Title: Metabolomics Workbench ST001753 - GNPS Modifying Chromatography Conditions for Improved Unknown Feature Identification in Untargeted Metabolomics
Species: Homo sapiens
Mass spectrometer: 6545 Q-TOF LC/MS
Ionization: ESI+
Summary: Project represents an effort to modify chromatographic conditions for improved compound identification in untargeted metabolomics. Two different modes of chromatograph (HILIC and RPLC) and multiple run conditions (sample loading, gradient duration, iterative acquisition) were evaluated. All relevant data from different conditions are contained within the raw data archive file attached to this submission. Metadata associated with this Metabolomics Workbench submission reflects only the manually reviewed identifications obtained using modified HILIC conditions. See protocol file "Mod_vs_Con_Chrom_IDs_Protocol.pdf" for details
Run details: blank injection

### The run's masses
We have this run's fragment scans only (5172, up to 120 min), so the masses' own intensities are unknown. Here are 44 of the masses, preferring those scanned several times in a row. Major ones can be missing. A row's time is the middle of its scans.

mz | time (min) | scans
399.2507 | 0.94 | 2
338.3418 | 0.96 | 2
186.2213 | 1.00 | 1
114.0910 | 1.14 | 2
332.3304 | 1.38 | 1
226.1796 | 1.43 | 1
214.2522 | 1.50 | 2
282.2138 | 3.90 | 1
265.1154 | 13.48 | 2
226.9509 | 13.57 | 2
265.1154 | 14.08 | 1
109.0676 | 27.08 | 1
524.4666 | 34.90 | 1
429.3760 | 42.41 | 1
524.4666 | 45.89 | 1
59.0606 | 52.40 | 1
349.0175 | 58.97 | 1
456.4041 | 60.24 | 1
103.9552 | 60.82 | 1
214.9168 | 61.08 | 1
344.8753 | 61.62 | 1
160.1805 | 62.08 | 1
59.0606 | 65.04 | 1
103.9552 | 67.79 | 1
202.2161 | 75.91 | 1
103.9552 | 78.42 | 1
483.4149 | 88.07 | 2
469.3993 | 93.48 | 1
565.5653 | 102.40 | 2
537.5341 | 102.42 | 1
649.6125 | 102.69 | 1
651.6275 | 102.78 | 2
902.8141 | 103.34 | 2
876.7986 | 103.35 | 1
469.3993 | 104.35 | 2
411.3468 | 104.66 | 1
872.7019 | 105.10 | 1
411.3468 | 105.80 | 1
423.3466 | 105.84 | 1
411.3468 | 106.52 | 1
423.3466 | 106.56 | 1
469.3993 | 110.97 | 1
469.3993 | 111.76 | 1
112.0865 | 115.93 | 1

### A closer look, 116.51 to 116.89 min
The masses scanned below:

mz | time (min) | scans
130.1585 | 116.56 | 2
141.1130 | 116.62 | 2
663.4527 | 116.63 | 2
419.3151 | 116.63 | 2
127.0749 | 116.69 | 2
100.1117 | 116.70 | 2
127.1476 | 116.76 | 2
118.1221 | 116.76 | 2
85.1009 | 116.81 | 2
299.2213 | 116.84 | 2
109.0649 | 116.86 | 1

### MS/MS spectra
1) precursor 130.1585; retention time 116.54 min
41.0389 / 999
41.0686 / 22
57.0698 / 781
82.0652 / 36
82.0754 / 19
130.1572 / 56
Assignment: Composition C8H20N+; not identified further.
Peak formulas, by exact mass: 41.0389 = C3H5+ | 57.0698 = C4H9+

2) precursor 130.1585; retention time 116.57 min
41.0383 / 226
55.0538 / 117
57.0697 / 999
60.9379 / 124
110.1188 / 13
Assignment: Composition C8H20N+; not identified further. Class: Organonitrogen compounds.
Peak formulas, by exact mass: 41.0383 = C3H5+ | 55.0538 = C4H7+ | 57.0697 = C4H9+

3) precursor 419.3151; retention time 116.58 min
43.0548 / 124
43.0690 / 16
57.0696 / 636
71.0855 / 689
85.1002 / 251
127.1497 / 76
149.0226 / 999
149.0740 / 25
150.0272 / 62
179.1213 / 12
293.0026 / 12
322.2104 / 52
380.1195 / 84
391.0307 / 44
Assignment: Bis(3,5,5-trimethylhexyl) phthalate, C26H42O4, [M+H]+, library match (level 2). SMILES CC(CCOC(=O)c1ccccc1C(=O)OCCC(C)CC(C)(C)C)CC(C)(C)C Ambiguous: Diisononyl phthalate (CC(C)CCCCCCOC(=O)c1ccccc1C(=O)OCCCCCCC(C)C) fits too.
Peak formulas, by exact mass: 43.0548 = C3H7+ | 57.0696 = C4H9+ | 71.0855 = C5H11+ | 85.1002 = C6H13+ | 149.0226 = C8H5O3+

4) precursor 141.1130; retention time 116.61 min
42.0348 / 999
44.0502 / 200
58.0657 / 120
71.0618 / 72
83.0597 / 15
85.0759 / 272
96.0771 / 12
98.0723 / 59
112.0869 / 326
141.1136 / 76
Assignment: Neutral formula C6H12N4 ([M+H]+); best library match Methenamine, SMILES C1N2CN3CN1CN(C2)C3. A positional isomer or stereoisomer could give the same spectrum.
Peak formulas, by exact mass: 42.0348 = C2H4N+ | 44.0502 = C2H6N+ | 58.0657 = C3H8N+ | 83.0597 = C4H7N2+ | 85.0759 = C4H9N2+ | 98.0723 = C4H8N3+ | 112.0869 = C5H10N3+ | 141.1136 = C6H13N4+ (precursor)

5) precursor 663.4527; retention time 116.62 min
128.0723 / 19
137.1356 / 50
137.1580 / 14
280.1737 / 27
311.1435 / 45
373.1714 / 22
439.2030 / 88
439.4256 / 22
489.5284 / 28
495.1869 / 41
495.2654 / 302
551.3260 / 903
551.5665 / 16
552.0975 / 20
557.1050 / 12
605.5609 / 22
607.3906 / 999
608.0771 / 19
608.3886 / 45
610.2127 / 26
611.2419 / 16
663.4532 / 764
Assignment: Likely Tris(2,4-di-tert-butylphenyl)phosphate, CC(C)(C)c1ccc(OP(=O)(Oc2ccc(C(C)(C)C)cc2C(C)(C)C)Oc2ccc(C(C)(C)C)cc2C(C)(C)C)c(C(C)(C)C)c1 (C42H63O4P, [M+H]+).
Peak formulas, by exact mass: 311.1435 = C23H19O+ | 439.2030 = C26H32O4P+ | 495.2654 = C30H40O4P+ | 551.3260 = C34H48O4P+ | 607.3906 = C38H56O4P+ | 663.4532 = C42H64O4P+ (precursor)
Chance of each structure for C42H63O4P [M+H]+: Tris(2,4-di-tert-butylphenyl)phosphate, CC(C)(C)c1ccc(OP(=O)(Oc2ccc(C(C)(C)C)cc2C(C)(C)C)Oc2ccc(C(C)(C)C)cc2C(C)(C)C)c(C(C)(C)C)c1: 0.76 | none of these: 0.24

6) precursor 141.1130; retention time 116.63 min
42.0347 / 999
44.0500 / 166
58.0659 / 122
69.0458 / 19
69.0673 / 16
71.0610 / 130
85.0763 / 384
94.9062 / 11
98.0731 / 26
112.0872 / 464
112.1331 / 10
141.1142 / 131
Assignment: [M+H]+, C6H12N4, C1N2CN3CN1CN(C2)C3, Methenamine [level 2].
Peak formulas, by exact mass: 42.0347 = C2H4N+ | 44.0500 = C2H6N+ | 58.0659 = C3H8N+ | 69.0458 = C3H5N2+ | 71.0610 = C3H7N2+ | 85.0763 = C4H9N2+ | 112.0872 = C5H10N3+ | 141.1142 = C6H13N4+ (precursor)

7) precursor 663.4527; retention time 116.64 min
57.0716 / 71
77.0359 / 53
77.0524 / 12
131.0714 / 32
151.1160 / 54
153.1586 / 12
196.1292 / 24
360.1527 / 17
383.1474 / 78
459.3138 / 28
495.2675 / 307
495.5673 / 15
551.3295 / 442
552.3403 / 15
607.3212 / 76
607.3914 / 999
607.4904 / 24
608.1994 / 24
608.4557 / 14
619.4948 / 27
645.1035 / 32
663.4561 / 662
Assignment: Likely Tris(2,4-di-tert-butylphenyl)phosphate, CC(C)(C)c1ccc(OP(=O)(Oc2ccc(C(C)(C)C)cc2C(C)(C)C)Oc2ccc(C(C)(C)C)cc2C(C)(C)C)c(C(C)(C)C)c1 (C42H63O4P, [M+H]+).
Peak formulas, by exact mass: 495.2675 = C30H40O4P+ | 551.3295 = C34H48O4P+ | 607.3914 = C38H56O4P+ | 663.4561 = C42H64O4P+ (precursor)
Chance of each structure for C42H63O4P [M+H]+: Tris(2,4-di-tert-butylphenyl)phosphate, CC(C)(C)c1ccc(OP(=O)(Oc2ccc(C(C)(C)C)cc2C(C)(C)C)Oc2ccc(C(C)(C)C)cc2C(C)(C)C)c(C(C)(C)C)c1: 0.75 | none of these: 0.25

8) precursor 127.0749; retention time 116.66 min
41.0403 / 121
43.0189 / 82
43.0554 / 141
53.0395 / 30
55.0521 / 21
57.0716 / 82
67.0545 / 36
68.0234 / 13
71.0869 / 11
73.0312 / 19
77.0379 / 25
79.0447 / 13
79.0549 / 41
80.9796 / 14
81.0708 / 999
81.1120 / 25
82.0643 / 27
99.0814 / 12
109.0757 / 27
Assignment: Ion C7H11O2+, likely [M+H]+ of C7H10O2; structure open.
Peak formulas, by exact mass: 43.0189 = C2H3O+ | 43.0554 = C3H7+ | 79.0549 = C6H7+ | 81.0708 = C6H9+

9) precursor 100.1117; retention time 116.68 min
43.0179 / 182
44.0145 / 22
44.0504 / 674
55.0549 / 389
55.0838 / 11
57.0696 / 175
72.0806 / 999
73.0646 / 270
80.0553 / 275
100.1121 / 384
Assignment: Ion C6H14N+, likely [M+H]+ of C6H13N; structure open.
Peak formulas, by exact mass: 44.0504 = C2H6N+ | 55.0549 = C4H7+ | 57.0696 = C4H9+ | 72.0806 = C4H10N+ | 100.1121 = C6H14N+ (precursor)

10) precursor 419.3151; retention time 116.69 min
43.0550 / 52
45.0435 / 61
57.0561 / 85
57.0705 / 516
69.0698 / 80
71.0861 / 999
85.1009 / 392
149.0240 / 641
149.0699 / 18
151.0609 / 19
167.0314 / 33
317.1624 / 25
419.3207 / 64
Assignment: Putatively Bis(3,5,5-trimethylhexyl) phthalate (C26H42O4, [M+H]+): CC(CCOC(=O)c1ccccc1C(=O)OCCC(C)CC(C)(C)C)CC(C)(C)C The spectrum does not separate it from Maxacalcitol (C=C1C(=CC=C2CCCC3(C)C2CCC3C(C)OCCC(C)(C)O)CC(O)CC1O).
Peak formulas, by exact mass: 43.0550 = C3H7+ | 57.0705 = C4H9+ | 71.0861 = C5H11+ | 85.1009 = C6H13+ | 149.0240 = C8H5O3+ | 419.3207 = C26H43O4+ (precursor)

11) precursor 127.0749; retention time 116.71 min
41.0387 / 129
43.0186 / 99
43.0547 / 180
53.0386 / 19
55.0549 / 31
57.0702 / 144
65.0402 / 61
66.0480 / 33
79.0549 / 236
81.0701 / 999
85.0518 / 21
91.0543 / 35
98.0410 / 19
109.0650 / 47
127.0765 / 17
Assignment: Composition C7H11O2+; not identified further.
Peak formulas, by exact mass: 41.0387 = C3H5+ | 43.0186 = C2H3O+ | 43.0547 = C3H7+ | 57.0702 = C4H9+ | 79.0549 = C6H7+ | 81.0701 = C6H9+ | 109.0650 = C7H9O+ | 127.0765 = C7H11O2+ (precursor)

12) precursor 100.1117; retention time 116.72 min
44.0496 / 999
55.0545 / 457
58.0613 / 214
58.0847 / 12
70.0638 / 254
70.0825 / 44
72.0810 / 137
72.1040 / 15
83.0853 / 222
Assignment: Ion C6H14N+, likely [M+H]+ of C6H13N; structure open.
Peak formulas, by exact mass: 44.0496 = C2H6N+ | 55.0545 = C4H7+ | 72.0810 = C4H10N+ | 83.0853 = C6H11+
Chance of each structure for C6H13N [M+H]+: Cyclohexylamine, NC1CCCCC1: 0.15 | CC1CCCCN1: 0.07 | none of these: 0.78

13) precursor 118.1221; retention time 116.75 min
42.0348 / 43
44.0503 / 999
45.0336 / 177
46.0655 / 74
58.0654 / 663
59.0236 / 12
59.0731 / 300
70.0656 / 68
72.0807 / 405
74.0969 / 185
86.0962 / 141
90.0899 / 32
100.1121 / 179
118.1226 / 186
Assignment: Neutral formula C6H15NO ([M+H]+); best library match N,N-Diethylethanolamine, SMILES CCN(CC)CCO. A positional isomer or stereoisomer could give the same spectrum.
Peak formulas, by exact mass: 44.0503 = C2H6N+ | 45.0336 = C2H5O+ | 46.0655 = C2H8N+ | 58.0654 = C3H8N+ | 70.0656 = C4H8N+ | 72.0807 = C4H10N+ | 74.0969 = C4H12N+ | 100.1121 = C6H14N+ | 118.1226 = C6H16NO+ (precursor)

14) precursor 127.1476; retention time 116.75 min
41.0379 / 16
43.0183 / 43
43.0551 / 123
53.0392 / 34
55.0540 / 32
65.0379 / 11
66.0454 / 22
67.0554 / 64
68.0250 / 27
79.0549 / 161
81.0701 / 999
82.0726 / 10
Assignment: Composition C9H19+; not identified further. Much of the strong signal is not assigned to this ion.

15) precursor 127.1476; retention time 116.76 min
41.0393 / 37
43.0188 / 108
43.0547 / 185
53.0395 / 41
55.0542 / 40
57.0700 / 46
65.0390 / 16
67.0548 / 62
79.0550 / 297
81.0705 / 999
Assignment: Composition C9H19+; not identified further. Much of the strong signal is not assigned to this ion.

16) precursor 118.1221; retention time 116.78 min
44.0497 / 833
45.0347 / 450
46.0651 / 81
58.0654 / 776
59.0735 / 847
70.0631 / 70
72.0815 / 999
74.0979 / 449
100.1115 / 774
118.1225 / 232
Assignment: Putatively N,N-Diethylethanolamine (C6H15NO, [M+H]+): CCN(CC)CCO A positional isomer or stereoisomer could give the same spectrum.
Peak formulas, by exact mass: 44.0497 = C2H6N+ | 46.0651 = C2H8N+ | 58.0654 = C3H8N+ | 72.0815 = C4H10N+ | 100.1115 = C6H14N+ | 118.1225 = C6H16NO+ (precursor)

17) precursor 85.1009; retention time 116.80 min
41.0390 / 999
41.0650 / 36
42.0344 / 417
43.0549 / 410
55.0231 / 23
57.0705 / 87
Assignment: Composition C6H13+; not identified further. May be an in-source fragment.
Peak formulas, by exact mass: 41.0390 = C3H5+ | 43.0549 = C3H7+ | 57.0705 = C4H9+

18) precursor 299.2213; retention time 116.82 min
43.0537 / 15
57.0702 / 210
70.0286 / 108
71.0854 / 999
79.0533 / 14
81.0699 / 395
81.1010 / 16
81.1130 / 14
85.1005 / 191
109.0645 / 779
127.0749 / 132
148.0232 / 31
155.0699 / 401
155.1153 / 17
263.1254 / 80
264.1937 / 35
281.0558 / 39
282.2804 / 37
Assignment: Ion C17H31O4+, likely [M+H]+ of C17H30O4; structure open.
Peak formulas, by exact mass: 57.0702 = C4H9+ | 71.0854 = C5H11+ | 81.0699 = C6H9+ | 85.1005 = C6H13+ | 109.0645 = C7H9O+ | 127.0749 = C7H11O2+ | 155.0699 = C8H11O3+
Chance of each structure for C17H30O4 [M+H]+: 2-(7-methyloctoxycarbonyl)cyclohexane-1-carboxylic acid, CC(C)CCCCCCOC(=O)C1CCCCC1C(=O)O (in silico): 0.07 | Mono-isononyl-cyclohexane-1,2-dicarboxylate, CCCCC(C)CCCOC(=O)C1CCCCC1C(=O)O: 0.05 | none of these: 0.88

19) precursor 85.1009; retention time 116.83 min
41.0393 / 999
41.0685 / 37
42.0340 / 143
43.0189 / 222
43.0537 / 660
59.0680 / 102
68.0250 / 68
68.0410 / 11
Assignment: Composition C6H13+; not identified further. May be an in-source fragment.
Peak formulas, by exact mass: 41.0393 = C3H5+ | 43.0537 = C3H7+

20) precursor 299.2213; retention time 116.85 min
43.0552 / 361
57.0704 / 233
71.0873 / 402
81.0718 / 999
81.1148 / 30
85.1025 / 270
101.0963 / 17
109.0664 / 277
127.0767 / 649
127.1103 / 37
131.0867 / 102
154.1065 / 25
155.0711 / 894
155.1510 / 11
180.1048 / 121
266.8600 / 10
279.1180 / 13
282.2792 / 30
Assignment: Tentative composition C17H31O4+. Another ion of the same compound would help confirm this.

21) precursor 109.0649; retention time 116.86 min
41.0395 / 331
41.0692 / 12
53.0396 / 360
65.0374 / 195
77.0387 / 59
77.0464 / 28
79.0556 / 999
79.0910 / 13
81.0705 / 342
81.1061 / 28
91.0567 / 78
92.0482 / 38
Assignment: Precursor loses CO to 81.0705, CH2O to 79.0556. Small ions: 81.0705 C6H9+, 77.0387 C6H5+, 53.0396 C4H5+, 41.0395 C3H5+. No confident formula. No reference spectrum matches.

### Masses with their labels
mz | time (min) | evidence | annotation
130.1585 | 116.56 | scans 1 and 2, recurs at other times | C8H20N+ (perhaps background, or a peak's tail)
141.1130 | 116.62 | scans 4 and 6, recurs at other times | putatively Methenamine, C6H12N4 [M+H]+, usually a lab contaminant (perhaps background, or a peak's tail)
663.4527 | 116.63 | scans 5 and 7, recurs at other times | likely Tris(2,4-di-tert-butylphenyl)phosphate, C42H63O4P [M+H]+, usually a lab contaminant (perhaps background, or a peak's tail)
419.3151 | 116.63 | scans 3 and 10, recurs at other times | putatively Bis(3,5,5-trimethylhexyl) phthalate or an isomer, C26H42O4 [M+H]+, usually a lab contaminant (perhaps background, or a peak's tail)
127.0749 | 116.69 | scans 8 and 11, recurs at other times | probably C7H10O2 [M+H]+ (perhaps background, or a peak's tail)
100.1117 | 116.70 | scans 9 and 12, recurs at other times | probably C6H13N [M+H]+ (perhaps background, or a peak's tail)
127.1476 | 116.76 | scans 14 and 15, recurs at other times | probably C9H19+ (the spectrum may be mixed) (perhaps background, or a peak's tail)
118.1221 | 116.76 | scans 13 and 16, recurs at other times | putatively N,N-Diethylethanolamine, C6H15NO [M+H]+, usually a lab contaminant (perhaps background, or a peak's tail)
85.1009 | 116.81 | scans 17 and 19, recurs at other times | C6H13+ (perhaps background, or a peak's tail)
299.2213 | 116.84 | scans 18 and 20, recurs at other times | probably C17H30O4 [M+H]+ (perhaps background, or a peak's tail)
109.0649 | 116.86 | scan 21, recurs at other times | unlabelled (perhaps background, or a peak's tail)